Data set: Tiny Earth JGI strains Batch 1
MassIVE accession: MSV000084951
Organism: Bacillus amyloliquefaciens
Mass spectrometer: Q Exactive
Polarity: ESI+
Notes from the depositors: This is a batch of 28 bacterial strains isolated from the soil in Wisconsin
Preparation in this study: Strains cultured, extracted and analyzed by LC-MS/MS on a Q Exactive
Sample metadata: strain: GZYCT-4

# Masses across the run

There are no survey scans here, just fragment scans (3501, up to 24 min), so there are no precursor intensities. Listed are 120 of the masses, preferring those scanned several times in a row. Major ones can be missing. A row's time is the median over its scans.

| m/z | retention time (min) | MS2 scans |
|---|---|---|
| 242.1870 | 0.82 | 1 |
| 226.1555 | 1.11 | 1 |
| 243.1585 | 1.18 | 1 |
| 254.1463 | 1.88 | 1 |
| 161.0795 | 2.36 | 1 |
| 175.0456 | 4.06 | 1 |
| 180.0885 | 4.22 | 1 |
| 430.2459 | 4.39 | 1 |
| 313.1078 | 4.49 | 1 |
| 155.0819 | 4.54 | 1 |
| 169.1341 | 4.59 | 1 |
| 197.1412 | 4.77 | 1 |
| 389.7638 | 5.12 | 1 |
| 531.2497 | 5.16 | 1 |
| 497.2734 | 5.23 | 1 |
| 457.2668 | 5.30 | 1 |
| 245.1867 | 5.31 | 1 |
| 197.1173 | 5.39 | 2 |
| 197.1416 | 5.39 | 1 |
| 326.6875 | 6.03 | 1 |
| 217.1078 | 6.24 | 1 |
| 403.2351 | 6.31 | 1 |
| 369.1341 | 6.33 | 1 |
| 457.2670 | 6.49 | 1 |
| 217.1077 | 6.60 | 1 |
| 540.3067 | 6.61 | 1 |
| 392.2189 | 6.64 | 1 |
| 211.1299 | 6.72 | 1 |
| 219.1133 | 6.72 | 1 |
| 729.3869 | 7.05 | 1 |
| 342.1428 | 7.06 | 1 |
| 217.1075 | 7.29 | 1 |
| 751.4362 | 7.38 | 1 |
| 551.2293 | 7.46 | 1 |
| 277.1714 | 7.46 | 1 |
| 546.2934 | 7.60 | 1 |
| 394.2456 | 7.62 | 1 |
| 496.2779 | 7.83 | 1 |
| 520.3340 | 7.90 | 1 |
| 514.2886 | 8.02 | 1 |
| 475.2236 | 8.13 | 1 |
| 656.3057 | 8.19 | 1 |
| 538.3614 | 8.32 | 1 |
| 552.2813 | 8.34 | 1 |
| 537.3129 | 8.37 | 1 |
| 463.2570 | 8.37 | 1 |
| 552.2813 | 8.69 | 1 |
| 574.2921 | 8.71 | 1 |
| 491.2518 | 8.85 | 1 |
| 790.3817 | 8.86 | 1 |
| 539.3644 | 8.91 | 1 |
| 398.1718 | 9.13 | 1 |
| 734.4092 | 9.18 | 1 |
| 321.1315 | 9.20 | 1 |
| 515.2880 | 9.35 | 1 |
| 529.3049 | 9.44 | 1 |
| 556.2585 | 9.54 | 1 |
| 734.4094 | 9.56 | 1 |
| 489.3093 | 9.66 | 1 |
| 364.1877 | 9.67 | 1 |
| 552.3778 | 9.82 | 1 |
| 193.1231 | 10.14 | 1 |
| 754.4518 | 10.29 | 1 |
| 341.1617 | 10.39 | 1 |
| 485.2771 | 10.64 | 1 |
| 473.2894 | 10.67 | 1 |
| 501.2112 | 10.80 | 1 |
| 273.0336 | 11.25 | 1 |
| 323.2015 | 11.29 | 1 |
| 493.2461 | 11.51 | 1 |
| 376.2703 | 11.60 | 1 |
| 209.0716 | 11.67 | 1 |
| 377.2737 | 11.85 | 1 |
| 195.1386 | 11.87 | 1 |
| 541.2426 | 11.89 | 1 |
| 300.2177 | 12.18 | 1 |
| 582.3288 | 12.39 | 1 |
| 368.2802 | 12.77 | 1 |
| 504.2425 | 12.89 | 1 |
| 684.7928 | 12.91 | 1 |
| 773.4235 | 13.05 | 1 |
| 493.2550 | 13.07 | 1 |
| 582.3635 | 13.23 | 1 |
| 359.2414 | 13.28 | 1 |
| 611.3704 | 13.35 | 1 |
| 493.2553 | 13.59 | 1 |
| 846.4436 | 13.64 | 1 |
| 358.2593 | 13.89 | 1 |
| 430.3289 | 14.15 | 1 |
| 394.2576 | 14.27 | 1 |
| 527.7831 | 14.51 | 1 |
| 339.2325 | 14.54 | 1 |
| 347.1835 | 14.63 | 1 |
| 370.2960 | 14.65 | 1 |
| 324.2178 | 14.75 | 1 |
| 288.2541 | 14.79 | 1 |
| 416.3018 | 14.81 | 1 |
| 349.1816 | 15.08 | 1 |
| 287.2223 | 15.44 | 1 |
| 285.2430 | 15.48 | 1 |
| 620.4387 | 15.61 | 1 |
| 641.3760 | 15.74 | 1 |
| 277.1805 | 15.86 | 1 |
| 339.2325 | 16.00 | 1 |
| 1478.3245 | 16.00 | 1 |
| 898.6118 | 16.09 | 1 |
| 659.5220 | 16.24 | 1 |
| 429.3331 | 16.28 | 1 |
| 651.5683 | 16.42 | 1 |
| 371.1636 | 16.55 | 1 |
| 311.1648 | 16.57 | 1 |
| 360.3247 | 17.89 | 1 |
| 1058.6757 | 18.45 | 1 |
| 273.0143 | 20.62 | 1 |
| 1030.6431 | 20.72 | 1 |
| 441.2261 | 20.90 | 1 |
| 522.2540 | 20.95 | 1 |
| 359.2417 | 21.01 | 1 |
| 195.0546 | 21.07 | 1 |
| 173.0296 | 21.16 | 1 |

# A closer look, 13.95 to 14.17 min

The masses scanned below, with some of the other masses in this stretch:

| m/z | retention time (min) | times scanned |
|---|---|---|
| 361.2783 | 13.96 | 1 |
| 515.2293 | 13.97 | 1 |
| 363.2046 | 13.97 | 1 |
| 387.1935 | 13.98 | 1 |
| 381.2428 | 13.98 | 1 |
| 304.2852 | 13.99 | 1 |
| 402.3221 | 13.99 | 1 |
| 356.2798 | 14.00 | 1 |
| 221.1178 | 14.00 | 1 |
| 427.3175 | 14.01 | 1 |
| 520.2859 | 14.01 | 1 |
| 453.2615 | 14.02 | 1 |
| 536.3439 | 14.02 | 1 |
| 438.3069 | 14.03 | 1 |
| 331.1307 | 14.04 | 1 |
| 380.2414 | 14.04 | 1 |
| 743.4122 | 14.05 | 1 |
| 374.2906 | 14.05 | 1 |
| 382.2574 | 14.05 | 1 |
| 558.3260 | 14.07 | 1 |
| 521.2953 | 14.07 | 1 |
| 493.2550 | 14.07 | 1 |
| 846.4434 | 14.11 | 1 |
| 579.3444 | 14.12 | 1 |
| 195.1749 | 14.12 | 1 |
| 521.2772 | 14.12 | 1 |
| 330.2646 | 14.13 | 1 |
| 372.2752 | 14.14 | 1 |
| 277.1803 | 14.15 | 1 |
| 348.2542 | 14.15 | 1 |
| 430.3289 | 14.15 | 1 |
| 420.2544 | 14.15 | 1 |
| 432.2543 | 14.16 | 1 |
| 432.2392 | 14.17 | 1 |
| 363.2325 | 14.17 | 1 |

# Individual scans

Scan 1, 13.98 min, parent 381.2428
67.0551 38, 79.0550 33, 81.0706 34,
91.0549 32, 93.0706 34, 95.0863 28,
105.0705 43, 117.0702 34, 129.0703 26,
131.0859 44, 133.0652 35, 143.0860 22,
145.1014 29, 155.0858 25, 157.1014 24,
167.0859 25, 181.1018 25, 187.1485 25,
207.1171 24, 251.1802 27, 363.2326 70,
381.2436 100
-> Ion formula C25H33O3+; adduct and structure open.
Assigned peaks: m/z 67.0551 C5H7+; m/z 79.0550 C6H7+; m/z 81.0706 C6H9+; m/z 91.0549 C7H7+; m/z 93.0706 C7H9+; m/z 95.0863 C7H11+; m/z 105.0705 C8H9+; m/z 117.0702 C9H9+; m/z 129.0703 C10H9+; m/z 131.0859 C10H11+; m/z 133.0652 C9H9O+; m/z 143.0860 C11H11+; m/z 145.1014 C11H13+; m/z 155.0858 C12H11+; m/z 157.1014 C12H13+; m/z 167.0859 C13H11+; m/z 181.1018 C14H13+; m/z 187.1485 C14H19+ loss of C11H14O3; m/z 207.1171 C16H15+ loss of C9H18O3; m/z 251.1802 C19H23+ loss of C6H10O3; m/z 363.2326 C25H31O2+ loss of H2O; m/z 381.2436 C25H33O3+ precursor

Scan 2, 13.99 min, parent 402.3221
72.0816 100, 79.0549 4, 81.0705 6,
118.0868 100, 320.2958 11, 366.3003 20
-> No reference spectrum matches. Formula: undetermined. Precursor loses 2 H2O to 366.3003. By mass alone: 118.0868 C5H12NO2+, 81.0705 C6H9+.

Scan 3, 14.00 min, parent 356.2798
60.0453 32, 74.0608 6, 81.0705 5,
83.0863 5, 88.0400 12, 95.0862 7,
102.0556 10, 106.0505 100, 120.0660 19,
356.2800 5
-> Ion formula C20H38NO4+; adduct and structure open. Likely class: Carboxylic acids and derivatives.
Assigned peaks: m/z 60.0453 C2H6NO+; m/z 74.0608 C3H8NO+; m/z 81.0705 C6H9+; m/z 83.0863 C6H11+; m/z 88.0400 C3H6NO2+; m/z 95.0862 C7H11+; m/z 102.0556 C4H8NO2+; m/z 106.0505 C3H8NO3+; m/z 120.0660 C4H10NO3+; m/z 356.2800 C20H38NO4+ precursor

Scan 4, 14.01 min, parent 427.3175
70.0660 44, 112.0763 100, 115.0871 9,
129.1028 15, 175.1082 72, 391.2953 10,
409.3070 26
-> Likely formula C23H42N2O5 ([M+H]+, ion C23H43N2O5+). Likely class: Carboxylic acids and derivatives.
Assigned peaks: m/z 70.0660 C4H8N+; m/z 112.0763 C6H10NO+; m/z 115.0871 C5H11N2O+; m/z 129.1028 C6H13N2O+; m/z 175.1082 C7H15N2O3+; m/z 409.3070 C23H41N2O4+ loss of H2O

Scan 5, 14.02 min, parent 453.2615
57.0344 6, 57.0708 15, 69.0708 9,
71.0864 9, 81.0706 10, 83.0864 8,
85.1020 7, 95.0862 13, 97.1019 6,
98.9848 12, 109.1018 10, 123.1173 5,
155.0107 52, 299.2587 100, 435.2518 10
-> Tentative composition C21H42O8P+. Likely class: Glycerophospholipids.
Assigned peaks: m/z 57.0344 C3H5O+; m/z 57.0708 C4H9+; m/z 69.0708 C5H9+; m/z 71.0864 C5H11+; m/z 81.0706 C6H9+; m/z 83.0864 C6H11+; m/z 85.1020 C6H13+; m/z 95.0862 C7H11+; m/z 97.1019 C7H13+; m/z 98.9848 H4O4P+; m/z 109.1018 C8H13+; m/z 123.1173 C9H15+; m/z 155.0107 C3H8O5P+; m/z 299.2587 C18H35O3+ loss of C3H7O5P; m/z 435.2518 C21H40O7P+ loss of H2O

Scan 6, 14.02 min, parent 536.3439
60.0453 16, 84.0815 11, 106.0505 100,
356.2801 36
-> Tentative composition C26H50NO10+. This scan alone may not settle the call.
Assigned peaks: m/z 60.0453 C2H6NO+; m/z 84.0815 C5H10N+; m/z 106.0505 C3H8NO3+; m/z 356.2801 C20H38NO4+ loss of C6H12O6

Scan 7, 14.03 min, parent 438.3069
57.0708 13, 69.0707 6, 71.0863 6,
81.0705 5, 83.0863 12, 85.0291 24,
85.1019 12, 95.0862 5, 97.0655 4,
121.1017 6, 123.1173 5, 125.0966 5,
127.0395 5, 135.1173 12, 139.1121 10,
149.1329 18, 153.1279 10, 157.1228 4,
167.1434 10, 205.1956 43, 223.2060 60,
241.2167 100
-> Likely formula C21H40O8 ([M+NH4]+, ion C21H44NO8+). Likely class: Fatty Acyls.
Assigned peaks: m/z 57.0708 C4H9+; m/z 69.0707 C5H9+; m/z 71.0863 C5H11+; m/z 81.0705 C6H9+; m/z 83.0863 C6H11+; m/z 85.0291 C4H5O2+; m/z 85.1019 C6H13+; m/z 95.0862 C7H11+; m/z 97.0655 C6H9O+; m/z 121.1017 C9H13+; m/z 123.1173 C9H15+; m/z 125.0966 C8H13O+; m/z 127.0395 C6H7O3+; m/z 135.1173 C10H15+; m/z 139.1121 C9H15O+; m/z 149.1329 C11H17+; m/z 153.1279 C10H17O+; m/z 157.1228 C9H17O2+; m/z 167.1434 C11H19O+; m/z 205.1956 C15H25+; m/z 223.2060 C15H27O+; m/z 241.2167 C15H29O2+ loss of C6H15NO6

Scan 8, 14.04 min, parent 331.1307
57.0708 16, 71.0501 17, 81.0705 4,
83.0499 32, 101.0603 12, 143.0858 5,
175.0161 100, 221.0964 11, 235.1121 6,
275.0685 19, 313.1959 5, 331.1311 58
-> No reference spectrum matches. Formula: undetermined. Precursor loses C4H8 to 275.0685. By mass alone: 143.0858 C11H11+, 101.0603 C5H9O2+, 83.0499 C5H7O+.

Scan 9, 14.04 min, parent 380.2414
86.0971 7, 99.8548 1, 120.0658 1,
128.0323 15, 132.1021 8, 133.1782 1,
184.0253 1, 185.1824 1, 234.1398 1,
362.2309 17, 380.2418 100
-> Likely formula C19H35NO5 ([M+Na]+, ion C19H35NNaO5+). Likely class: Carboxylic acids and derivatives. This ion alone may not settle the call.
Assigned peaks: m/z 86.0971 C5H12N+; m/z 120.0658 C4H10NO3+; m/z 128.0323 C3H7NNaO3+; m/z 132.1021 C6H14NO2+; m/z 362.2309 C19H33NNaO4+ loss of H2O; m/z 380.2418 C19H35NNaO5+ precursor

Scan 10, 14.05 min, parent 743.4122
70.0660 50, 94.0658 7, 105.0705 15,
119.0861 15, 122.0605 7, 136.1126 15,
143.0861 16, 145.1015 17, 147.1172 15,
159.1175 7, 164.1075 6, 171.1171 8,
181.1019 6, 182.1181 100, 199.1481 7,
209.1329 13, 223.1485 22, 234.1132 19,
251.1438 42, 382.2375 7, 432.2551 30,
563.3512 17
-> [M+H]+ of C40H58N2O11; a weak lead is CC(C=CC=CC=CCNC(=O)C(CC(C)C)OC1OC(CO)C(O)C(O)C1O)=CC=CC=C(C)C(O)CC(=O)NC(C)=CC=CC=CC(C)C(=O)O or something close to it.
Assigned peaks: m/z 70.0660 C4H8N+; m/z 94.0658 C6H8N+; m/z 105.0705 C8H9+; m/z 119.0861 C9H11+; m/z 122.0605 C7H8NO+; m/z 136.1126 C9H14N+; m/z 143.0861 C11H11+; m/z 145.1015 C11H13+; m/z 147.1172 C11H15+; m/z 159.1175 C12H15+; m/z 164.1075 C10H14NO+; m/z 171.1171 C13H15+; m/z 181.1019 C14H13+; m/z 182.1181 C10H16NO2+; m/z 199.1481 C15H19+; m/z 209.1329 C16H17+; m/z 223.1485 C17H19+; m/z 234.1132 C13H16NO3+; m/z 251.1438 C18H19O+; m/z 432.2551 C28H34NO3+; m/z 563.3512 C34H47N2O5+ loss of C6H12O6
Ranked candidates for C40H58N2O11 [M+H]+: CC(C=CC=CC=CCNC(=O)C(CC(C)C)OC1OC(CO)C(O)C(O)C1O)=CC=CC=C(C)C(O)CC(=O)NC(C)=CC=CC=CC(C)C(=O)O, p=25%; CC(C=CC=CC=CCNC(=O)C(O)CC(C)C)=CC=CC=C(C)C(O)CC(=O)NC(C)=CC=CC=CC(C)C(=O)OC1OC(CO)C(O)C(O)C1O, p=3%; not listed, p=72%

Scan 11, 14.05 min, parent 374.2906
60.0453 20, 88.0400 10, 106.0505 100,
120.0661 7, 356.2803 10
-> Level 3: related to the [M+H]+ ion of 3-hydroxyhexadecanoyl serine, CCCCCCCCCCCCCC(O)CC(=O)NC(CO)C(=O)O, with +CH2 (+14.0157 Da). (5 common, 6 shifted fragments) That gives C20H39NO5 ([M+H]+). Suggests one more CH2 (methylated form or homolog). The link is tentative.
Assigned peaks: m/z 60.0453 C2H6NO+; m/z 88.0400 C3H6NO2+; m/z 106.0505 C3H8NO3+; m/z 120.0661 C4H10NO3+; m/z 356.2803 C20H38NO4+ loss of H2O

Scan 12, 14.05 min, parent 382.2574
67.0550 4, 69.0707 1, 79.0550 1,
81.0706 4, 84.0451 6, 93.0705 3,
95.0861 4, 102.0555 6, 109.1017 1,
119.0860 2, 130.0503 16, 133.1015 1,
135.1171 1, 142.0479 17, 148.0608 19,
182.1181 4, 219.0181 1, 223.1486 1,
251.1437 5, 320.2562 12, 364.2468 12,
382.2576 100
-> Likely formula C19H37NO5 ([M+Na]+, ion C19H37NNaO5+).
Assigned peaks: m/z 67.0550 C5H7+; m/z 69.0707 C5H9+; m/z 79.0550 C6H7+; m/z 81.0706 C6H9+; m/z 84.0451 C4H6NO+; m/z 93.0705 C7H9+; m/z 95.0861 C7H11+; m/z 102.0555 C4H8NO2+; m/z 109.1017 C8H13+; m/z 119.0860 C9H11+; m/z 130.0503 C5H8NO3+; m/z 133.1015 C10H13+; m/z 135.1171 C10H15+; m/z 142.0479 C4H9NNaO3+; m/z 148.0608 C5H10NO4+; m/z 182.1181 C10H16NO2+; m/z 364.2468 C19H35NNaO4+ loss of H2O; m/z 382.2576 C19H37NNaO5+ precursor

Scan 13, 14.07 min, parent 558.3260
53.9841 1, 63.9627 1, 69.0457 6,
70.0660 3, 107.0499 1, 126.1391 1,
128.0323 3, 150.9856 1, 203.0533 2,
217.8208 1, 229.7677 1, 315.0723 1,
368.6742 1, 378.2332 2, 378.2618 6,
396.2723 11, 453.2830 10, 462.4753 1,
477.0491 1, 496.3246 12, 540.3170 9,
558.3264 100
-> Tentative composition C26H49NNaO10+. This ion alone may not settle the call.
Assigned peaks: m/z 70.0660 C4H8N+; m/z 107.0499 C7H7O+; m/z 128.0323 C3H7NNaO3+; m/z 203.0533 C6H12NaO6+; m/z 453.2830 C23H42NaO7+ loss of C3H7NO3; m/z 540.3170 C26H47NNaO9+ loss of H2O; m/z 558.3264 C26H49NNaO10+ precursor

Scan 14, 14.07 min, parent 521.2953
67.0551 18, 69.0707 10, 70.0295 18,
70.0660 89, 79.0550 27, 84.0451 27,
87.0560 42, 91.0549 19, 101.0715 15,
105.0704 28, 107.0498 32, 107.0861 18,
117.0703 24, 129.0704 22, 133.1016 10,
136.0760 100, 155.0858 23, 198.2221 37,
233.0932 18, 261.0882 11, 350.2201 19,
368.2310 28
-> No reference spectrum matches. Formula: undetermined. By mass alone: 155.0858 C12H11+, 136.0760 C8H10NO+, 133.1016 C10H13+, 129.0704 C10H9+, 117.0703 C9H9+, 107.0861 C8H11+, 107.0498 C7H7O+, 105.0704 C8H9+, 101.0715 C4H9N2O+, 91.0549 C7H7+, 87.0560 C3H7N2O+, 84.0451 C4H6NO+.

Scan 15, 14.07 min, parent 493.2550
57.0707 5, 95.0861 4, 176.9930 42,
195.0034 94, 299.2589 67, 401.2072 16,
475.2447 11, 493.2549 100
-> Lipid LPG 15:0 (C21H43O9P, [M+Na]+); chains and positions are not fixed.
Assigned peaks: m/z 57.0707 C4H9+; m/z 95.0861 C7H11+; m/z 176.9930 C3H7NaO5P+; m/z 195.0034 C3H9NaO6P+; m/z 299.2589 C18H35O3+ loss of C3H8NaO6P; m/z 401.2072 C18H35NaO6P+ loss of C3H8O3; m/z 475.2447 C21H41NaO8P+ loss of H2O; m/z 493.2549 C21H43NaO9P+ precursor

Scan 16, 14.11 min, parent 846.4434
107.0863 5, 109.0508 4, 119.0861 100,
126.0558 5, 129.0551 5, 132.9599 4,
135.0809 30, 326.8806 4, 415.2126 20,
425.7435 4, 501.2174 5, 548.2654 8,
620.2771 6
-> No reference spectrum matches. Formula: undetermined. By mass alone: 135.0809 C9H11O+, 129.0551 C6H9O3+, 119.0861 C9H11+.

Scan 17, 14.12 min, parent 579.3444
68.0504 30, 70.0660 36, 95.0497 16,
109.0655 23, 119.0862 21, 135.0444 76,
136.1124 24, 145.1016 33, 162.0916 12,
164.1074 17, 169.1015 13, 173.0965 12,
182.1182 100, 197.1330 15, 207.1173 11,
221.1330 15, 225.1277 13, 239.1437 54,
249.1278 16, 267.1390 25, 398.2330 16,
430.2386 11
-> Tentative composition C34H47N2O6+.
Assigned peaks: m/z 68.0504 C4H6N+; m/z 70.0660 C4H8N+; m/z 95.0497 C6H7O+; m/z 109.0655 C7H9O+; m/z 119.0862 C9H11+; m/z 135.0444 C8H7O2+; m/z 136.1124 C9H14N+; m/z 145.1016 C11H13+; m/z 162.0916 C10H12NO+; m/z 164.1074 C10H14NO+; m/z 169.1015 C13H13+; m/z 173.0965 C12H13O+; m/z 182.1182 C10H16NO2+; m/z 197.1330 C15H17+; m/z 207.1173 C16H15+; m/z 221.1330 C17H17+; m/z 225.1277 C16H17O+; m/z 239.1437 C17H19O+; m/z 249.1278 C18H17O+; m/z 267.1390 C18H19O2+; m/z 398.2330 C24H32NO4+ loss of C10H15NO2; m/z 430.2386 C28H32NO3+ loss of C6H15NO3

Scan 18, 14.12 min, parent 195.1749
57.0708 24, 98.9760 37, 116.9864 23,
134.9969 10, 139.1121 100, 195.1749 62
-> Likely formula C13H22O ([M+H]+, ion C13H23O+).
Assigned peaks: m/z 57.0708 C4H9+ loss of C9H14O; m/z 139.1121 C9H15O+ loss of C4H8; m/z 195.1749 C13H23O+ precursor

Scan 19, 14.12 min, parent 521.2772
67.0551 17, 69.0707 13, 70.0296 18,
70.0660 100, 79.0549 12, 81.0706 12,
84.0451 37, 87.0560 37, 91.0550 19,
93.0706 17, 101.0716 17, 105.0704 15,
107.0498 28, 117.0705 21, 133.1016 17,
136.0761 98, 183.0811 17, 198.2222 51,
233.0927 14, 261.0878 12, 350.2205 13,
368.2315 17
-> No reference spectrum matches. Formula: undetermined. By mass alone: 136.0761 C8H10NO+, 133.1016 C10H13+, 117.0705 C9H9+, 107.0498 C7H7O+, 105.0704 C8H9+, 101.0716 C4H9N2O+, 93.0706 C7H9+, 91.0550 C7H7+, 87.0560 C3H7N2O+, 84.0451 C4H6NO+, 81.0706 C6H9+, 79.0549 C6H7+.

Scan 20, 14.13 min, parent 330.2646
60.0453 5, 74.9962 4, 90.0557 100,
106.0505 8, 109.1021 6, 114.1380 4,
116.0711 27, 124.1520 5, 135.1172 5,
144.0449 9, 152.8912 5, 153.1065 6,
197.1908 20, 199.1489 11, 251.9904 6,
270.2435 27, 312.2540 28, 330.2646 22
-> Likely formula C18H35NO4 ([M+H]+, ion C18H36NO4+).
Assigned peaks: m/z 60.0453 C2H6NO+; m/z 90.0557 C3H8NO2+; m/z 106.0505 C3H8NO3+; m/z 109.1021 C8H13+; m/z 116.0711 C5H10NO2+; m/z 135.1172 C10H15+; m/z 197.1908 C13H25O+ loss of C5H11NO3; m/z 199.1489 C15H19+; m/z 270.2435 C16H32NO2+ loss of C2H4O2; m/z 312.2540 C18H34NO3+ loss of H2O; m/z 330.2646 C18H36NO4+ precursor
Ranked candidates for C18H35NO4 [M+H]+: CCCCCCCCCCCCC(O)CC(=O)NC(C)C(=O)O (in silico), p=6%; Ser-C15:0, CCCCCCCCCCCCCCC(=O)NC(CO)C(=O)O (in silico), p=4%; not listed, p=90%

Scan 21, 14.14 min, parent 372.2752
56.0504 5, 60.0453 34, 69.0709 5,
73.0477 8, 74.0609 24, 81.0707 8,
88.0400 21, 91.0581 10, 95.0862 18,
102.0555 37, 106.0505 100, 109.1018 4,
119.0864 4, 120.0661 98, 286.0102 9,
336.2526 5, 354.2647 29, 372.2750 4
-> Likely formula C20H37NO5 ([M+H]+, ion C20H38NO5+). Likely class: Carboxylic acids and derivatives.
Assigned peaks: m/z 56.0504 C3H6N+; m/z 60.0453 C2H6NO+; m/z 69.0709 C5H9+; m/z 74.0609 C3H8NO+; m/z 81.0707 C6H9+; m/z 88.0400 C3H6NO2+; m/z 95.0862 C7H11+; m/z 102.0555 C4H8NO2+; m/z 106.0505 C3H8NO3+; m/z 109.1018 C8H13+; m/z 119.0864 C9H11+; m/z 120.0661 C4H10NO3+; m/z 354.2647 C20H36NO4+ loss of H2O; m/z 372.2750 C20H38NO5+ precursor

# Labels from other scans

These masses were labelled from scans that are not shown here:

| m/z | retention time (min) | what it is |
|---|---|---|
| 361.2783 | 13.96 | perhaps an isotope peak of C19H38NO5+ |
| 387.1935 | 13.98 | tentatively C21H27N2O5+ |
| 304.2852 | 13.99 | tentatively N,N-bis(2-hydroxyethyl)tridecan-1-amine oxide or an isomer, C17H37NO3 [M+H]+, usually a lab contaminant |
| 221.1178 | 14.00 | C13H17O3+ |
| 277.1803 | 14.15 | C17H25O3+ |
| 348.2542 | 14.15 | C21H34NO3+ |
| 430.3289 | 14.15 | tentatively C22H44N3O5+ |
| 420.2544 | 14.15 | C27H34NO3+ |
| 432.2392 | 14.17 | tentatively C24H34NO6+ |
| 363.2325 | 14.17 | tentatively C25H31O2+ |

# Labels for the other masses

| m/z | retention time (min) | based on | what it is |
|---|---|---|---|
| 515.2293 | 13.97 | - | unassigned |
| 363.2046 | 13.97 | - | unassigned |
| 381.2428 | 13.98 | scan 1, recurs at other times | C25H33O3+ (perhaps background, or a peak's tail) |
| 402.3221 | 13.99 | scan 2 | unassigned |
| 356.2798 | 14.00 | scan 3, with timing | probably [M+H-H2O]+ of the molecule that gives 374.2906 (C20H39NO5) |
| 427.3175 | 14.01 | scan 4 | probably C23H42N2O5 [M+H]+ |
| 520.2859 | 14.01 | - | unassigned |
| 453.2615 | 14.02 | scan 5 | tentatively C21H42O8P+ |
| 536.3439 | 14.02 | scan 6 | tentatively C26H50NO10+ |
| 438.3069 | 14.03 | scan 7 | probably C21H40O8 [M+NH4]+ |
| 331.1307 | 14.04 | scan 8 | unassigned |
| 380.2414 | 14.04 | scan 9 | probably C19H35NO5 [M+Na]+ |
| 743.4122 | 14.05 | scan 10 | tentatively CC(C=CC=CC=CCNC(=O)C(CC(C)C)OC1OC(CO)C(O)C(O)C1O)=CC=CC=C(C)C(O)CC(=O)NC(C)=CC=CC=CC(C)C(=O)O or an isomer, C40H58N2O11 [M+H]+ |
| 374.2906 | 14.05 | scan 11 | probably C20H39NO5 [M+H]+ |
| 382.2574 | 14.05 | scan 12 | probably C19H37NO5 [M+Na]+ |
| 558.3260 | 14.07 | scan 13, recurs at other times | tentatively C26H49NNaO10+ (perhaps background, or a peak's tail) |
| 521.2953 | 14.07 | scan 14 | unassigned |
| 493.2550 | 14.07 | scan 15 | LPG 15:0, C21H43O9P [M+Na]+ |
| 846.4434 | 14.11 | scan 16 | unassigned |
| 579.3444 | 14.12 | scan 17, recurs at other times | tentatively C34H47N2O6+ (perhaps background, or a peak's tail) |
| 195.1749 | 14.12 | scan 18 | probably C13H22O [M+H]+ |
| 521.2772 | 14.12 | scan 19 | unassigned |
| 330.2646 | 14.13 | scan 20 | probably C18H35NO4 [M+H]+ |
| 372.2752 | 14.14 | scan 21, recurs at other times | probably C20H37NO5 [M+H]+ (perhaps background, or a peak's tail) |
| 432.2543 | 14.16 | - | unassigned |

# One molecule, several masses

- At 14.05 min, 2 masses probably come from one molecule, C20H39NO5: 374.2906 [M+H]+ and 356.2798 [M+H-H2O]+.